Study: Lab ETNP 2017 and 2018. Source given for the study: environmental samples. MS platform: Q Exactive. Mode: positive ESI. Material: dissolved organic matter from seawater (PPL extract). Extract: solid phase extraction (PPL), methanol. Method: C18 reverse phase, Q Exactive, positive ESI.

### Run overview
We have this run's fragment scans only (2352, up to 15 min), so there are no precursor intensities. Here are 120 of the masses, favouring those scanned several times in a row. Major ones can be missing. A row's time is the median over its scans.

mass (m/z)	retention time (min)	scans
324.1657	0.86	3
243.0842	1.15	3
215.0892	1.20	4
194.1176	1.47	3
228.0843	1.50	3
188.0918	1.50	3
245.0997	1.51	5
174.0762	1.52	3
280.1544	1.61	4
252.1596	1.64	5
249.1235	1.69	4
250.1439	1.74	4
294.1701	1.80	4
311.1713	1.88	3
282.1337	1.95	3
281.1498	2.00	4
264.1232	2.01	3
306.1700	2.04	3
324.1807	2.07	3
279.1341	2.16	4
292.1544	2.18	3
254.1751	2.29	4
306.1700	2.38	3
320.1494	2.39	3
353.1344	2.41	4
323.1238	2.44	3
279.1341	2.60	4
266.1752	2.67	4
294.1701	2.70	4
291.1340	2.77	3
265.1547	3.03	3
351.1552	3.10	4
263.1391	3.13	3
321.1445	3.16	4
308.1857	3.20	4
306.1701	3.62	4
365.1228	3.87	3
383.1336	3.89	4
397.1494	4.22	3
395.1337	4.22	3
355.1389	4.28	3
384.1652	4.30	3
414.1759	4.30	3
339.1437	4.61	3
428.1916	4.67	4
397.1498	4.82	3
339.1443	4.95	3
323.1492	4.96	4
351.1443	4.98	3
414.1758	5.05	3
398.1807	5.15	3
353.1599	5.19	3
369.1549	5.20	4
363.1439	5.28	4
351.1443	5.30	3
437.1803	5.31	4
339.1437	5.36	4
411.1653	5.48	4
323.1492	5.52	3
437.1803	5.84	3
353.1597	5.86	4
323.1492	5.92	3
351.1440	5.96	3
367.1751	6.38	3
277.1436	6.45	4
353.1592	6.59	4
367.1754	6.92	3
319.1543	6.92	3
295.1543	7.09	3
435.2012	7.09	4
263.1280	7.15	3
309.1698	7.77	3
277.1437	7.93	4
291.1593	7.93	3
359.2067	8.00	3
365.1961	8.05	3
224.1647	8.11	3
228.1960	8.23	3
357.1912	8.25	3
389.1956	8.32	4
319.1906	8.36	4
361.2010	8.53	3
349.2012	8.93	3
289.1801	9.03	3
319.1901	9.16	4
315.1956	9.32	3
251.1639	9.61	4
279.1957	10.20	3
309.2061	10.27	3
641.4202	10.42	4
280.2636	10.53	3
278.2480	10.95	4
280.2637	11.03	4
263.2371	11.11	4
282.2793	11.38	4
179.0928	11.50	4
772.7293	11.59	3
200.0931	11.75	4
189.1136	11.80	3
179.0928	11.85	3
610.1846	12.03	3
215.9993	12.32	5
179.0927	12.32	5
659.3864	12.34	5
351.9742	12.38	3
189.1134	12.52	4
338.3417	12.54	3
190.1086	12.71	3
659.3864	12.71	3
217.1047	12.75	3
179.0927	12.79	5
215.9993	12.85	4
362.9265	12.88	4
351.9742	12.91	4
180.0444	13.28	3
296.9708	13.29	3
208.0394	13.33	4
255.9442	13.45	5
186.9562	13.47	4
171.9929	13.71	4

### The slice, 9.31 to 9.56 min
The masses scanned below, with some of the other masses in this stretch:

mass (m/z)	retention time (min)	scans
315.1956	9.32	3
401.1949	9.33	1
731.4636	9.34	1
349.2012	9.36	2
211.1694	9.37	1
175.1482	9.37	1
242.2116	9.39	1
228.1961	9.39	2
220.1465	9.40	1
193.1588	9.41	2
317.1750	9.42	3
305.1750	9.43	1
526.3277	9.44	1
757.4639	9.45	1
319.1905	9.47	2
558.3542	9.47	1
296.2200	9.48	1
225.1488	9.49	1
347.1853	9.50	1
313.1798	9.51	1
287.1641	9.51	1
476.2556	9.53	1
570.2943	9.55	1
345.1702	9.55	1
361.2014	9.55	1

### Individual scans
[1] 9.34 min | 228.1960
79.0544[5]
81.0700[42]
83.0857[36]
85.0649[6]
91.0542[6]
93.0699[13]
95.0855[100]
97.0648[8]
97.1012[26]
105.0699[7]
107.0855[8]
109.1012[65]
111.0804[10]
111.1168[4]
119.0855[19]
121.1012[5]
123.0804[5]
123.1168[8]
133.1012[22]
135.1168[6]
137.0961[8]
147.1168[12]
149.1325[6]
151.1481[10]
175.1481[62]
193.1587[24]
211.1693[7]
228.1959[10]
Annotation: Ion formula C13H26NO2+; adduct and structure open. Confidence 1.00. Likely class: Fatty Acyls.
Fragment ions: m/z 228.1959 C13H26NO2+ (precursor); m/z 211.1693 C13H23O2+ (loss of NH3); m/z 193.1587 C13H21O+ (loss of H2O + NH3); m/z 175.1481 C13H19+ (loss of 2 H2O + NH3); m/z 151.1481 C11H19+ (loss of C2H7NO2); m/z 149.1325 C11H17+; m/z 147.1168 C11H15+; m/z 135.1168 C10H15+; m/z 133.1012 C10H13+; m/z 123.1168 C9H15+ (loss of C4H11NO2); m/z 123.0804 C8H11O+; m/z 121.1012 C9H13+; m/z 119.0855 C9H11+; m/z 111.1168 C8H15+ (loss of C5H11NO2); m/z 111.0804 C7H11O+ (loss of C6H15NO); m/z 109.1012 C8H13+ (loss of C5H13NO2); m/z 107.0855 C8H11+; m/z 105.0699 C8H9+; m/z 97.1012 C7H13+ (loss of C6H13NO2); m/z 97.0648 C6H9O+ (loss of C7H17NO); m/z 95.0855 C7H11+ (loss of C6H15NO2); m/z 93.0699 C7H9+; m/z 91.0542 C7H7+; m/z 85.0649 C5H9O+ (loss of C8H17NO); m/z 83.0857 C6H11+ (loss of C7H15NO2); m/z 81.0700 C6H9+ (loss of C7H17NO2); m/z 79.0544 C6H7+

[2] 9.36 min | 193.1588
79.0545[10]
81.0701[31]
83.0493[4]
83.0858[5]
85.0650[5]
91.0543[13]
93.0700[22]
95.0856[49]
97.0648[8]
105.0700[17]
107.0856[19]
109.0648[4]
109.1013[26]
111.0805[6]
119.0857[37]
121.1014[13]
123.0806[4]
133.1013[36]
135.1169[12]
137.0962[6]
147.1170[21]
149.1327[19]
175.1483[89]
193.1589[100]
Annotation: Level 3: related to the [M+H-2H2O]+ ion of 12-Hydroxy lauric acid, O=C(O)CCCCCCCCCCCO, with +C (+12.0000 Da). Ion formula C13H21O+. The formula is firmer than the structure.
Fragment ions: m/z 193.1589 C13H21O+ (precursor); m/z 175.1483 C13H19+ (loss of H2O); m/z 149.1327 C11H17+ (loss of C2H4O); m/z 147.1170 C11H15+ (loss of C2H6O); m/z 137.0962 C9H13O+ (loss of C4H8); m/z 135.1169 C10H15+ (loss of C3H6O); m/z 133.1013 C10H13+ (loss of C3H8O); m/z 123.0806 C8H11O+ (loss of C5H10); m/z 121.1014 C9H13+ (loss of C4H8O); m/z 119.0857 C9H11+ (loss of C4H10O); m/z 111.0805 C7H11O+ (loss of C6H10); m/z 109.1013 C8H13+ (loss of C5H8O); m/z 109.0648 C7H9O+ (loss of C6H12); m/z 107.0856 C8H11+ (loss of C5H10O); m/z 105.0700 C8H9+ (loss of C5H12O); m/z 97.0648 C6H9O+ (loss of C7H12); m/z 95.0856 C7H11+ (loss of C6H10O); m/z 93.0700 C7H9+ (loss of C6H12O); m/z 91.0543 C7H7+ (loss of C6H14O); m/z 85.0650 C5H9O+ (loss of C8H12); m/z 83.0858 C6H11+ (loss of C7H10O); m/z 83.0493 C5H7O+ (loss of C8H14); m/z 81.0701 C6H9+ (loss of C7H12O); m/z 79.0545 C6H7+ (loss of C7H14O)

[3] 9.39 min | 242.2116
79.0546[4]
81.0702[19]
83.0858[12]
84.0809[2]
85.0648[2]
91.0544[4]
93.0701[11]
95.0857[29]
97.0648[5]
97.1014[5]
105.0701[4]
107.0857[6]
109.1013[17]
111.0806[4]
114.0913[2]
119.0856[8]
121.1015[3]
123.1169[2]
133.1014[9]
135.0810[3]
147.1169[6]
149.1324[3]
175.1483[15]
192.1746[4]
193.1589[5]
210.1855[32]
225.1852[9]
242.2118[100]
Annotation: Ion formula C14H28NO2+; adduct and structure open. Confidence 1.00.
Fragment ions: m/z 242.2118 C14H28NO2+ (precursor); m/z 225.1852 C14H25O2+ (loss of NH3); m/z 210.1855 C13H24NO+ (loss of CH4O); m/z 193.1589 C13H21O+; m/z 192.1746 C13H22N+; m/z 175.1483 C13H19+; m/z 149.1324 C11H17+; m/z 147.1169 C11H15+; m/z 133.1014 C10H13+; m/z 123.1169 C9H15+ (loss of C5H13NO2); m/z 121.1015 C9H13+; m/z 119.0856 C9H11+; m/z 114.0913 C6H12NO+ (loss of C8H16O); m/z 111.0806 C7H11O+ (loss of C7H17NO); m/z 109.1013 C8H13+ (loss of C6H15NO2); m/z 107.0857 C8H11+; m/z 105.0701 C8H9+; m/z 97.1014 C7H13+ (loss of C7H15NO2); m/z 97.0648 C6H9O+ (loss of C8H19NO); m/z 95.0857 C7H11+ (loss of C7H17NO2); m/z 93.0701 C7H9+; m/z 91.0544 C7H7+; m/z 85.0648 C5H9O+ (loss of C9H19NO); m/z 84.0809 C5H10N+ (loss of C9H18O2); m/z 83.0858 C6H11+ (loss of C8H17NO2); m/z 81.0702 C6H9+ (loss of C8H19NO2); m/z 79.0546 C6H7+

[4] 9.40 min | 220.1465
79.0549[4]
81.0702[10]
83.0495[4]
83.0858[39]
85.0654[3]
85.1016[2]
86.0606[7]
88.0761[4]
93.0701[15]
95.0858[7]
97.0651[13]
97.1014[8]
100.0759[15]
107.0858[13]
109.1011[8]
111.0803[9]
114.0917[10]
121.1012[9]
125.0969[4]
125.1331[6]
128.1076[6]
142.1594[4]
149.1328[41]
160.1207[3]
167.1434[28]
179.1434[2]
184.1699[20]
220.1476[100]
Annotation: Best ion formula, uncertain: C11H23ClNO+. Confidence 0.78.
Fragment ions: m/z 220.1476 C11H23ClNO+ (precursor); m/z 184.1699 C11H22NO+ (loss of HCl); m/z 142.1594 C9H20N+ (loss of C2H3ClO); m/z 128.1076 C7H14NO+ (loss of C4H9Cl); m/z 125.1331 C9H17+ (loss of C2H6ClNO); m/z 114.0917 C6H12NO+ (loss of C5H11Cl); m/z 111.0803 C7H11O+; m/z 109.1011 C8H13+; m/z 107.0858 C8H11+; m/z 100.0759 C5H10NO+ (loss of C6H13Cl); m/z 97.1014 C7H13+ (loss of C4H10ClNO); m/z 97.0651 C6H9O+; m/z 95.0858 C7H11+; m/z 93.0701 C7H9+; m/z 88.0761 C4H10NO+ (loss of C7H13Cl); m/z 86.0606 C4H8NO+ (loss of C7H15Cl); m/z 85.1016 C6H13+ (loss of C5H10ClNO); m/z 85.0654 C5H9O+ (loss of C6H14ClN); m/z 83.0858 C6H11+ (loss of C5H12ClNO); m/z 83.0495 C5H7O+; m/z 81.0702 C6H9+; m/z 79.0549 C6H7+

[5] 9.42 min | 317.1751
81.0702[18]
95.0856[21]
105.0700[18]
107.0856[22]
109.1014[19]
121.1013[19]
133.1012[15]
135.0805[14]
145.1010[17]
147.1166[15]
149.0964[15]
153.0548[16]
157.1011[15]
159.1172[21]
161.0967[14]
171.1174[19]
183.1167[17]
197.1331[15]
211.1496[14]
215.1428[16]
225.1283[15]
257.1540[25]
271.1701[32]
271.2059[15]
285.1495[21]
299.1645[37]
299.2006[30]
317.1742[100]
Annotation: Ion formula C19H25O4+; adduct and structure open. Confidence 1.00.
Fragment ions: m/z 317.1742 C19H25O4+ (precursor); m/z 299.1645 C19H23O3+ (loss of H2O); m/z 285.1495 C18H21O3+ (loss of CH4O); m/z 271.1701 C18H23O2+ (loss of CH2O2); m/z 257.1540 C17H21O2+ (loss of C2H4O2); m/z 225.1283 C16H17O+ (loss of C3H8O3); m/z 215.1428 C15H19O+ (loss of C4H6O3); m/z 197.1331 C15H17+ (loss of C4H8O4); m/z 183.1167 C14H15+ (loss of C5H10O4); m/z 171.1174 C13H15+ (loss of C6H10O4); m/z 161.0967 C11H13O+ (loss of C8H12O3); m/z 159.1172 C12H15+ (loss of C7H10O4); m/z 157.1011 C12H13+ (loss of C7H12O4); m/z 153.0548 C8H9O3+ (loss of C11H16O); m/z 149.0964 C10H13O+ (loss of C9H12O3); m/z 147.1166 C11H15+ (loss of C8H10O4); m/z 145.1010 C11H13+ (loss of C8H12O4); m/z 135.0805 C9H11O+ (loss of C10H14O3); m/z 133.1012 C10H13+ (loss of C9H12O4); m/z 121.1013 C9H13+ (loss of C10H12O4); m/z 109.1014 C8H13+; m/z 107.0856 C8H11+; m/z 105.0700 C8H9+; m/z 95.0856 C7H11+; m/z 81.0702 C6H9+

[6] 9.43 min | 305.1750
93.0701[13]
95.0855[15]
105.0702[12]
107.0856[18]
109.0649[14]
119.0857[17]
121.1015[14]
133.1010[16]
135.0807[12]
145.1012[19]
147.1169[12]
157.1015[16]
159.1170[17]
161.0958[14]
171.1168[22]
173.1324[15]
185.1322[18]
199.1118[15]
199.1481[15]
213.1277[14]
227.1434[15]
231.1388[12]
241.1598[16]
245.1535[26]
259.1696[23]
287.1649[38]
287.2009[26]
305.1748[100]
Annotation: Ion formula C18H25O4+; adduct and structure open. Confidence 1.00.
Fragment ions: m/z 305.1748 C18H25O4+ (precursor); m/z 287.1649 C18H23O3+ (loss of H2O); m/z 259.1696 C17H23O2+ (loss of CH2O2); m/z 245.1535 C16H21O2+ (loss of C2H4O2); m/z 241.1598 C17H21O+ (loss of CH2O2 + H2O); m/z 231.1388 C15H19O2+ (loss of C3H6O2); m/z 227.1434 C16H19O+ (loss of C2H6O3); m/z 213.1277 C15H17O+ (loss of C3H8O3); m/z 199.1481 C15H19+ (loss of C3H6O4); m/z 199.1118 C14H15O+ (loss of C4H10O3); m/z 185.1322 C14H17+ (loss of C4H8O4); m/z 173.1324 C13H17+ (loss of C5H8O4); m/z 171.1168 C13H15+ (loss of C5H10O4); m/z 161.0958 C11H13O+ (loss of C7H12O3); m/z 159.1170 C12H15+ (loss of C6H10O4); m/z 157.1015 C12H13+ (loss of C6H12O4); m/z 147.1169 C11H15+ (loss of C7H10O4); m/z 145.1012 C11H13+ (loss of C7H12O4); m/z 135.0807 C9H11O+ (loss of C9H14O3); m/z 133.1010 C10H13+ (loss of C8H12O4); m/z 121.1015 C9H13+ (loss of C9H12O4); m/z 119.0857 C9H11+ (loss of C9H14O4); m/z 109.0649 C7H9O+ (loss of C11H16O3); m/z 107.0856 C8H11+ (loss of C10H14O4); m/z 105.0702 C8H9+; m/z 95.0855 C7H11+; m/z 93.0701 C7H9+

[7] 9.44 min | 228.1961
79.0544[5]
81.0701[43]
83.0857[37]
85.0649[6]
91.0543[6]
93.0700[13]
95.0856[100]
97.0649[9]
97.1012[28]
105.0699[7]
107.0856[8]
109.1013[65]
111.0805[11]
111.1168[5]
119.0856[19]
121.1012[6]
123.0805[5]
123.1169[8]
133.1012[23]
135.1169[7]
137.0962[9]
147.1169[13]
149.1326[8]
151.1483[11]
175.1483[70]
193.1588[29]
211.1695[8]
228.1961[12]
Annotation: Ion formula C13H26NO2+; adduct and structure open. Confidence 1.00. Likely class: Fatty Acyls.
Fragment ions: m/z 228.1961 C13H26NO2+ (precursor); m/z 211.1695 C13H23O2+ (loss of NH3); m/z 193.1588 C13H21O+ (loss of H2O + NH3); m/z 175.1483 C13H19+ (loss of 2 H2O + NH3); m/z 151.1483 C11H19+ (loss of C2H7NO2); m/z 149.1326 C11H17+; m/z 147.1169 C11H15+; m/z 135.1169 C10H15+; m/z 133.1012 C10H13+; m/z 123.1169 C9H15+ (loss of C4H11NO2); m/z 123.0805 C8H11O+; m/z 121.1012 C9H13+; m/z 119.0856 C9H11+; m/z 111.1168 C8H15+ (loss of C5H11NO2); m/z 111.0805 C7H11O+ (loss of C6H15NO); m/z 109.1013 C8H13+ (loss of C5H13NO2); m/z 107.0856 C8H11+; m/z 105.0699 C8H9+; m/z 97.1012 C7H13+ (loss of C6H13NO2); m/z 97.0649 C6H9O+ (loss of C7H17NO); m/z 95.0856 C7H11+ (loss of C6H15NO2); m/z 93.0700 C7H9+; m/z 91.0543 C7H7+; m/z 85.0649 C5H9O+ (loss of C8H17NO); m/z 83.0857 C6H11+ (loss of C7H15NO2); m/z 81.0701 C6H9+ (loss of C7H17NO2); m/z 79.0544 C6H7+

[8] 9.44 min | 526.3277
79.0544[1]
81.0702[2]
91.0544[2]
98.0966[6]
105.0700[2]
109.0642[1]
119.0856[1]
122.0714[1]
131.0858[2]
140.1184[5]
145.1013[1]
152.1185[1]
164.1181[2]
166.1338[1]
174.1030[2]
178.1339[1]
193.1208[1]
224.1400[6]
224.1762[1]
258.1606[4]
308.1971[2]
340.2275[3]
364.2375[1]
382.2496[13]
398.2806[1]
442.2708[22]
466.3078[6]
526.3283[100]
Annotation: Ion C30H44N3O5+, likely [M+H]+ of C30H43N3O5; structure open. Confidence 0.85.
Fragment ions: m/z 526.3283 C30H44N3O5+ (precursor); m/z 466.3078 C28H40N3O3+ (loss of C2H4O2); m/z 442.2708 C25H36N3O4+ (loss of C5H8O); m/z 398.2806 C24H36N3O2+ (loss of C6H8O3); m/z 382.2496 C23H32N3O2+ (loss of C7H12O3); m/z 340.2275 C22H30NO2+ (loss of C8H14N2O3); m/z 308.1971 C16H26N3O3+; m/z 258.1606 C15H20N3O+; m/z 224.1762 C12H22N3O+; m/z 224.1400 C11H18N3O2+; m/z 178.1339 C10H16N3+; m/z 174.1030 C10H12N3+; m/z 166.1338 C9H16N3+; m/z 164.1181 C9H14N3+; m/z 152.1185 C8H14N3+; m/z 145.1013 C11H13+; m/z 140.1184 C7H14N3+; m/z 131.0858 C10H11+; m/z 122.0714 C6H8N3+; m/z 119.0856 C9H11+; m/z 109.0642 C7H9O+; m/z 105.0700 C8H9+; m/z 98.0966 C6H12N+; m/z 91.0544 C7H7+; m/z 81.0702 C6H9+; m/z 79.0544 C6H7+

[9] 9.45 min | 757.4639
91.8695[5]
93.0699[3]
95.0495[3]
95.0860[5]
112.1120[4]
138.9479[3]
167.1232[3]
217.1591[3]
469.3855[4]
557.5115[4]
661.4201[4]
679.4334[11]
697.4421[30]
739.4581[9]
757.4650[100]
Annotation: Best ion formula, uncertain: C42H65N2O10+. Confidence 0.87.
Fragment ions: m/z 757.4650 C42H65N2O10+ (precursor); m/z 697.4421 C40H61N2O8+ (loss of C2H4O2); m/z 679.4334 C40H59N2O7+ (loss of C2H6O3); m/z 661.4201 C40H57N2O6+; m/z 217.1591 C15H21O+; m/z 112.1120 C7H14N+; m/z 95.0860 C7H11+; m/z 95.0495 C6H7O+; m/z 93.0699 C7H9+
Chance of each structure for C42H64N2O10 [M+H]+: CNCCNCC1(O)C2OC(=O)C=C2C2C(CC3(O)C2(C)CCC2C3(O)CC3CC(C(C)C4CCCC4)CCC4C(O)CCC2(C=O)C34OC(C)=O)C1O (in silico) 0.05; CNCCNCC1(O)C2OC(=O)C=C2C2C(CC3(OC(C)=O)C2(C)CCC2C3(O)CC3CC(C(C)C4CCCC4)CCC4C(O)CCC2(C=O)C34O)C1O (in silico) 0.03; CNCCNCC1(O)C2OC(=O)C=C2C2C(CC3(O)C2(C)CCC2C3(O)CC3CC(C(C)C4CCCC4)CCC4C(OC(C)=O)CCC2(C=O)C34O)C1O (in silico) 0.03; not listed 0.89

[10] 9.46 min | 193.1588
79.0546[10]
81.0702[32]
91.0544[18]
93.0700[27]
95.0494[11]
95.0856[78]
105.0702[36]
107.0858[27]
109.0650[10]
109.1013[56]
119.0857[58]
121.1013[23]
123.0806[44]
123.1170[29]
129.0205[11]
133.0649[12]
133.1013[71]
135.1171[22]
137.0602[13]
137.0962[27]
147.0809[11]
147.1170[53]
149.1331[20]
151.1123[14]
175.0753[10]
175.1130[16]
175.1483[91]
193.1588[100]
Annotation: Ion formula C13H21O+; adduct and structure open. May be an in-source fragment. Confidence 1.00.
Fragment ions: m/z 193.1588 C13H21O+ (precursor); m/z 175.1483 C13H19+ (loss of H2O); m/z 151.1123 C10H15O+ (loss of C3H6); m/z 149.1331 C11H17+ (loss of C2H4O); m/z 147.1170 C11H15+ (loss of C2H6O); m/z 137.0962 C9H13O+ (loss of C4H8); m/z 135.1171 C10H15+ (loss of C3H6O); m/z 133.1013 C10H13+ (loss of C3H8O); m/z 123.1170 C9H15+ (loss of C4H6O); m/z 123.0806 C8H11O+ (loss of C5H10); m/z 121.1013 C9H13+ (loss of C4H8O); m/z 119.0857 C9H11+ (loss of C4H10O); m/z 109.1013 C8H13+ (loss of C5H8O); m/z 109.0650 C7H9O+ (loss of C6H12); m/z 107.0858 C8H11+ (loss of C5H10O); m/z 105.0702 C8H9+ (loss of C5H12O); m/z 95.0856 C7H11+ (loss of C6H10O); m/z 95.0494 C6H7O+ (loss of C7H14); m/z 93.0700 C7H9+ (loss of C6H12O); m/z 91.0544 C7H7+ (loss of C6H14O); m/z 81.0702 C6H9+ (loss of C7H12O); m/z 79.0546 C6H7+ (loss of C7H14O)

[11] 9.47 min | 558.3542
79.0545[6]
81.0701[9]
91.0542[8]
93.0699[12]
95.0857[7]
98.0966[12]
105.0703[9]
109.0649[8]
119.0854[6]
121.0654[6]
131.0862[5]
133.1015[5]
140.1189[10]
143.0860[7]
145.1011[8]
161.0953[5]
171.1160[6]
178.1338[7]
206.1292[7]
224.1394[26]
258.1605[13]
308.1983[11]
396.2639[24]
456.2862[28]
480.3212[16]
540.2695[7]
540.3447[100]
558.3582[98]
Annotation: Neutral losses: H2O to 540.3447. Tentative formulas, best first: C31H48N3O6+ 0.87. Top candidate: [M+H]+ of C31H47N3O6. Under C31H48N3O6+: fragments: 540.3447 C31H46N3O5+, 480.3212 C29H42N3O3+, 456.2862 C26H38N3O4+, 396.2639 C24H34N3O2+, 258.1605 C15H20N3O+, 224.1394 C11H18N3O2+, 206.1292 C11H16N3O+, 178.1338 C10H16N3+, 171.1160 C13H15+, 145.1011 C11H13+, 143.0860 C11H11+, 140.1189 C7H14N3+, 133.1015 C10H13+, 131.0862 C10H11+, 121.0654 C8H9O+, 119.0854 C9H11+, 109.0649 C7H9O+, 105.0703 C8H9+, 98.0966 C6H12N+, 95.0857 C7H11+, 93.0699 C7H9+, 91.0542 C7H7+, 81.0701 C6H9+, 79.0545 C6H7+.

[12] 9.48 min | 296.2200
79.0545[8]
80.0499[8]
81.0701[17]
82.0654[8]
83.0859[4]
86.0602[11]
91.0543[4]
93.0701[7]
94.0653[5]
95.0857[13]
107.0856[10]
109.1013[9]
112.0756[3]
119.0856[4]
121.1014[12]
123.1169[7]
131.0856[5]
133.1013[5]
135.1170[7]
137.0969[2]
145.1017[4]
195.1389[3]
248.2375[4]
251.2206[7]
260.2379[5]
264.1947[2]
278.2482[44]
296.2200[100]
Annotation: Ion formula C15H31NNaO3+; adduct and structure open. Another ion of the same compound would help confirm this. Confidence 0.94.
Fragment ions: m/z 296.2200 C15H31NNaO3+ (precursor); m/z 195.1389 C12H19O2+; m/z 145.1017 C11H13+; m/z 137.0969 C9H13O+; m/z 135.1170 C10H15+; m/z 133.1013 C10H13+; m/z 131.0856 C10H11+; m/z 123.1169 C9H15+; m/z 121.1014 C9H13+; m/z 119.0856 C9H11+; m/z 112.0756 C6H10NO+; m/z 109.1013 C8H13+; m/z 107.0856 C8H11+; m/z 95.0857 C7H11+; m/z 94.0653 C6H8N+; m/z 93.0701 C7H9+; m/z 91.0543 C7H7+; m/z 86.0602 C4H8NO+; m/z 83.0859 C6H11+; m/z 82.0654 C5H8N+; m/z 81.0701 C6H9+; m/z 80.0499 C5H6N+; m/z 79.0545 C6H7+

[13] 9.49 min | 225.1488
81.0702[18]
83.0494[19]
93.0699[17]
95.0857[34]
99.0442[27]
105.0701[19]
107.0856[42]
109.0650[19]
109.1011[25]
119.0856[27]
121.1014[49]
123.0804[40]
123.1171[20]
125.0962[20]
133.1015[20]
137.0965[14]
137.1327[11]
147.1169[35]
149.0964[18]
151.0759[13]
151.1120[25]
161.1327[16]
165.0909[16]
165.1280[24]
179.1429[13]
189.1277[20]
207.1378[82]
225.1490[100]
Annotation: Ion C13H21O3+, likely [M+H]+ of C13H20O3; structure open. Confidence 0.93.
Fragment ions: m/z 225.1490 C13H21O3+ (precursor); m/z 207.1378 C13H19O2+ (loss of H2O); m/z 189.1277 C13H17O+ (loss of 2 H2O); m/z 179.1429 C12H19O+ (loss of CH2O2); m/z 165.1280 C11H17O+ (loss of C2H4O2); m/z 165.0909 C10H13O2+ (loss of C3H8O); m/z 161.1327 C12H17+ (loss of CH2O2 + H2O); m/z 151.1120 C10H15O+ (loss of C3H6O2); m/z 151.0759 C9H11O2+ (loss of C4H10O); m/z 149.0964 C10H13O+ (loss of C3H8O2); m/z 147.1169 C11H15+ (loss of C2H6O3); m/z 137.1327 C10H17+ (loss of C3H4O3); m/z 137.0965 C9H13O+ (loss of C4H8O2); m/z 133.1015 C10H13+ (loss of C3H8O3); m/z 125.0962 C8H13O+ (loss of C5H8O2); m/z 123.1171 C9H15+ (loss of C4H6O3); m/z 123.0804 C8H11O+ (loss of C5H10O2); m/z 121.1014 C9H13+ (loss of C4H8O3); m/z 119.0856 C9H11+ (loss of C4H10O3); m/z 109.1011 C8H13+ (loss of C5H8O3); m/z 109.0650 C7H9O+ (loss of C6H12O2); m/z 107.0856 C8H11+ (loss of C5H10O3); m/z 105.0701 C8H9+ (loss of C5H12O3); m/z 99.0442 C5H7O2+ (loss of C8H14O); m/z 95.0857 C7H11+ (loss of C6H10O3); m/z 93.0699 C7H9+ (loss of C6H12O3); m/z 83.0494 C5H7O+ (loss of C8H14O2); m/z 81.0702 C6H9+ (loss of C7H12O3)

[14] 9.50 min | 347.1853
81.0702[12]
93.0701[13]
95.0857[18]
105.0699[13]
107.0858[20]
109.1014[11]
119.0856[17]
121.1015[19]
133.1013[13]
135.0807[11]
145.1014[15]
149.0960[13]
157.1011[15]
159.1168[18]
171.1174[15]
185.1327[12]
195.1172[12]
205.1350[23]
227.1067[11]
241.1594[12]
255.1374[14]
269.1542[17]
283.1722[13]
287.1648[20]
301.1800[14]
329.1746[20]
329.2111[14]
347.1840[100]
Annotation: Ion formula C20H27O5+; adduct and structure open. Confidence 0.99.
Fragment ions: m/z 347.1840 C20H27O5+ (precursor); m/z 329.1746 C20H25O4+ (loss of H2O); m/z 301.1800 C19H25O3+ (loss of CH2O2); m/z 287.1648 C18H23O3+ (loss of C2H4O2); m/z 269.1542 C18H21O2+ (loss of C2H6O3); m/z 255.1374 C17H19O2+ (loss of C3H8O3); m/z 241.1594 C17H21O+ (loss of C3H6O4); m/z 227.1067 C15H15O2+ (loss of C5H12O3); m/z 195.1172 C15H15+ (loss of C5H12O5); m/z 185.1327 C14H17+ (loss of C6H10O5); m/z 171.1174 C13H15+ (loss of C7H12O5); m/z 159.1168 C12H15+ (loss of C8H12O5); m/z 157.1011 C12H13+ (loss of C8H14O5); m/z 149.0960 C10H13O+ (loss of C10H14O4); m/z 145.1014 C11H13+; m/z 135.0807 C9H11O+; m/z 133.1013 C10H13+; m/z 121.1015 C9H13+; m/z 119.0856 C9H11+; m/z 109.1014 C8H13+; m/z 107.0858 C8H11+; m/z 105.0699 C8H9+; m/z 95.0857 C7H11+; m/z 93.0701 C7H9+; m/z 81.0702 C6H9+

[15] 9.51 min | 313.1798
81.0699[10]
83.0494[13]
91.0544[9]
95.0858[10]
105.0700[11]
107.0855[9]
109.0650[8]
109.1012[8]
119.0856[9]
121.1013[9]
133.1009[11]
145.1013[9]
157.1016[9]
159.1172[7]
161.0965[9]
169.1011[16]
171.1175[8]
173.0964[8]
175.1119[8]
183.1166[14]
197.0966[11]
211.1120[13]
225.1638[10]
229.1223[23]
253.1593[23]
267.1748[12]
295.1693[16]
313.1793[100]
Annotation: Ion formula C20H25O3+; adduct and structure open. Confidence 1.00.
Fragment ions: m/z 313.1793 C20H25O3+ (precursor); m/z 295.1693 C20H23O2+ (loss of H2O); m/z 267.1748 C19H23O+ (loss of CH2O2); m/z 253.1593 C18H21O+ (loss of C2H4O2); m/z 229.1223 C15H17O2+ (loss of C5H8O); m/z 225.1638 C17H21+ (loss of C3H4O3); m/z 211.1120 C15H15O+ (loss of C5H10O2); m/z 197.0966 C14H13O+ (loss of C6H12O2); m/z 183.1166 C14H15+ (loss of C6H10O3); m/z 175.1119 C12H15O+ (loss of C8H10O2); m/z 173.0964 C12H13O+ (loss of C8H12O2); m/z 171.1175 C13H15+ (loss of C7H10O3); m/z 169.1011 C13H13+ (loss of C7H12O3); m/z 161.0965 C11H13O+ (loss of C9H12O2); m/z 159.1172 C12H15+ (loss of C8H10O3); m/z 157.1016 C12H13+ (loss of C8H12O3); m/z 145.1013 C11H13+ (loss of C9H12O3); m/z 133.1009 C10H13+ (loss of C10H12O3); m/z 121.1013 C9H13+ (loss of C11H12O3); m/z 119.0856 C9H11+ (loss of C11H14O3); m/z 109.1012 C8H13+; m/z 109.0650 C7H9O+; m/z 107.0855 C8H11+; m/z 105.0700 C8H9+; m/z 95.0858 C7H11+; m/z 91.0544 C7H7+; m/z 83.0494 C5H7O+; m/z 81.0699 C6H9+

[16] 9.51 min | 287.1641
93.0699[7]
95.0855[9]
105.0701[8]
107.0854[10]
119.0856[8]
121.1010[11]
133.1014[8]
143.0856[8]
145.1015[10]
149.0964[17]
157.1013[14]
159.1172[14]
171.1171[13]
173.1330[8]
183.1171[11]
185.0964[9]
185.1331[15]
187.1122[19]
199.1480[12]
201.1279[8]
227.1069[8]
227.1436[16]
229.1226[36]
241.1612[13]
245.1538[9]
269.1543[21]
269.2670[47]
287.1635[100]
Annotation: Ion formula C18H23O3+; adduct and structure open. Confidence 1.00.
Fragment ions: m/z 287.1635 C18H23O3+ (precursor); m/z 269.1543 C18H21O2+ (loss of H2O); m/z 245.1538 C16H21O2+ (loss of C2H2O); m/z 229.1226 C15H17O2+ (loss of C3H6O); m/z 227.1436 C16H19O+ (loss of C2H4O2); m/z 227.1069 C15H15O2+ (loss of C3H8O); m/z 201.1279 C14H17O+ (loss of C4H6O2); m/z 199.1480 C15H19+ (loss of C3H4O3); m/z 187.1122 C13H15O+ (loss of C5H8O2); m/z 185.1331 C14H17+ (loss of C4H6O3); m/z 185.0964 C13H13O+ (loss of C5H10O2); m/z 183.1171 C14H15+ (loss of C4H8O3); m/z 173.1330 C13H17+ (loss of C5H6O3); m/z 171.1171 C13H15+ (loss of C5H8O3); m/z 159.1172 C12H15+ (loss of C6H8O3); m/z 157.1013 C12H13+ (loss of C6H10O3); m/z 149.0964 C10H13O+ (loss of C8H10O2); m/z 145.1015 C11H13+ (loss of C7H10O3); m/z 143.0856 C11H11+ (loss of C7H12O3); m/z 133.1014 C10H13+ (loss of C8H10O3); m/z 121.1010 C9H13+ (loss of C9H10O3); m/z 119.0856 C9H11+ (loss of C9H12O3); m/z 107.0854 C8H11+ (loss of C10H12O3); m/z 105.0701 C8H9+ (loss of C10H14O3); m/z 95.0855 C7H11+ (loss of C11H12O3); m/z 93.0699 C7H9+ (loss of C11H14O3)

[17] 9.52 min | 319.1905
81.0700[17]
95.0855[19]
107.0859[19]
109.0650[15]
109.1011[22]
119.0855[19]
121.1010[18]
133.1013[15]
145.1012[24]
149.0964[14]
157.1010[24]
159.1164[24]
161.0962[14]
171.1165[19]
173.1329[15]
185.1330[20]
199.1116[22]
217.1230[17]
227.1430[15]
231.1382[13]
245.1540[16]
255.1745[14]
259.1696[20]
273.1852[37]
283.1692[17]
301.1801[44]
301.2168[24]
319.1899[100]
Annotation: Ion formula C19H27O4+; adduct and structure open. Confidence 1.00.
Fragment ions: m/z 319.1899 C19H27O4+ (precursor); m/z 301.1801 C19H25O3+ (loss of H2O); m/z 283.1692 C19H23O2+ (loss of 2 H2O); m/z 273.1852 C18H25O2+ (loss of CH2O2); m/z 259.1696 C17H23O2+ (loss of C2H4O2); m/z 255.1745 C18H23O+ (loss of CH2O2 + H2O); m/z 245.1540 C16H21O2+ (loss of C3H6O2); m/z 231.1382 C15H19O2+ (loss of C4H8O2); m/z 227.1430 C16H19O+ (loss of C3H8O3); m/z 217.1230 C14H17O2+ (loss of C5H10O2); m/z 199.1116 C14H15O+ (loss of C5H12O3); m/z 185.1330 C14H17+ (loss of C5H10O4); m/z 173.1329 C13H17+ (loss of C6H10O4); m/z 171.1165 C13H15+ (loss of C6H12O4); m/z 161.0962 C11H13O+ (loss of C8H14O3); m/z 159.1164 C12H15+ (loss of C7H12O4); m/z 157.1010 C12H13+ (loss of C7H14O4); m/z 149.0964 C10H13O+ (loss of C9H14O3); m/z 145.1012 C11H13+ (loss of C8H14O4); m/z 133.1013 C10H13+ (loss of C9H14O4); m/z 121.1010 C9H13+ (loss of C10H14O4); m/z 119.0855 C9H11+; m/z 109.1011 C8H13+; m/z 109.0650 C7H9O+; m/z 107.0859 C8H11+; m/z 95.0855 C7H11+; m/z 81.0700 C6H9+

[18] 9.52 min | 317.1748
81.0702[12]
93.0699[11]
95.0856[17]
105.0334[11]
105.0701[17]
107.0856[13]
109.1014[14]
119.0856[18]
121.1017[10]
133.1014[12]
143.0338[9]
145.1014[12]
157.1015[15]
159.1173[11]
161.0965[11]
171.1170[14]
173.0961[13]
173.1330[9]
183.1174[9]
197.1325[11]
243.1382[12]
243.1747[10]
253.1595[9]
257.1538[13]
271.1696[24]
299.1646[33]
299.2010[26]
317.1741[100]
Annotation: Ion C19H25O4+, likely [M+H]+ of C19H24O4; structure open. Confidence 0.72.
Fragment ions: m/z 317.1741 C19H25O4+ (precursor); m/z 299.1646 C19H23O3+ (loss of H2O); m/z 271.1696 C18H23O2+ (loss of CH2O2); m/z 257.1538 C17H21O2+ (loss of C2H4O2); m/z 253.1595 C18H21O+ (loss of CH2O2 + H2O); m/z 243.1747 C17H23O+ (loss of C2H2O3); m/z 243.1382 C16H19O2+ (loss of C3H6O2); m/z 197.1325 C15H17+ (loss of C4H8O4); m/z 183.1174 C14H15+ (loss of C5H10O4); m/z 173.1330 C13H17+ (loss of C6H8O4); m/z 173.0961 C12H13O+ (loss of C7H12O3); m/z 171.1170 C13H15+ (loss of C6H10O4); m/z 161.0965 C11H13O+ (loss of C8H12O3); m/z 159.1173 C12H15+ (loss of C7H10O4); m/z 157.1015 C12H13+ (loss of C7H12O4); m/z 145.1014 C11H13+ (loss of C8H12O4); m/z 143.0338 C6H7O4+ (loss of C13H18); m/z 133.1014 C10H13+ (loss of C9H12O4); m/z 121.1017 C9H13+ (loss of C10H12O4); m/z 119.0856 C9H11+ (loss of C10H14O4); m/z 109.1014 C8H13+; m/z 107.0856 C8H11+; m/z 105.0701 C8H9+; m/z 105.0334 C7H5O+; m/z 95.0856 C7H11+; m/z 93.0699 C7H9+; m/z 81.0702 C6H9+

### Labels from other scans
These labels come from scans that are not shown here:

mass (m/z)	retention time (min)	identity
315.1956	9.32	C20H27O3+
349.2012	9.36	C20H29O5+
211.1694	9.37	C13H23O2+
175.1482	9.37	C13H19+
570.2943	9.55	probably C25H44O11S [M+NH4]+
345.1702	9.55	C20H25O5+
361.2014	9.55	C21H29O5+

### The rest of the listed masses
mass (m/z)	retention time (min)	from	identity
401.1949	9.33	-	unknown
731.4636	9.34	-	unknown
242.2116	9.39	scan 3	C14H28NO2+
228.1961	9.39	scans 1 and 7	C13H26NO2+
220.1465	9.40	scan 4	tentatively C11H23ClNO+
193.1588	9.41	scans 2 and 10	C13H21O+
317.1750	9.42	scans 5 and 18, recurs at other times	probably C19H24O4 [M+H]+ (perhaps background, or a peak's tail)
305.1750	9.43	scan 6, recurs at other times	C18H25O4+ (perhaps background, or a peak's tail)
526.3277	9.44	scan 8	probably C30H43N3O5 [M+H]+
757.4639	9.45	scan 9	tentatively C42H65N2O10+
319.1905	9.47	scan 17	C19H27O4+
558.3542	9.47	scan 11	unknown
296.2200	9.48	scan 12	probably C15H31NNaO3+
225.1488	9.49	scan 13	probably C13H20O3 [M+H]+
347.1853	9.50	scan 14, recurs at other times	C20H27O5+ (perhaps background, or a peak's tail)
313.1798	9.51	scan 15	C20H25O3+
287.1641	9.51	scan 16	C18H23O3+
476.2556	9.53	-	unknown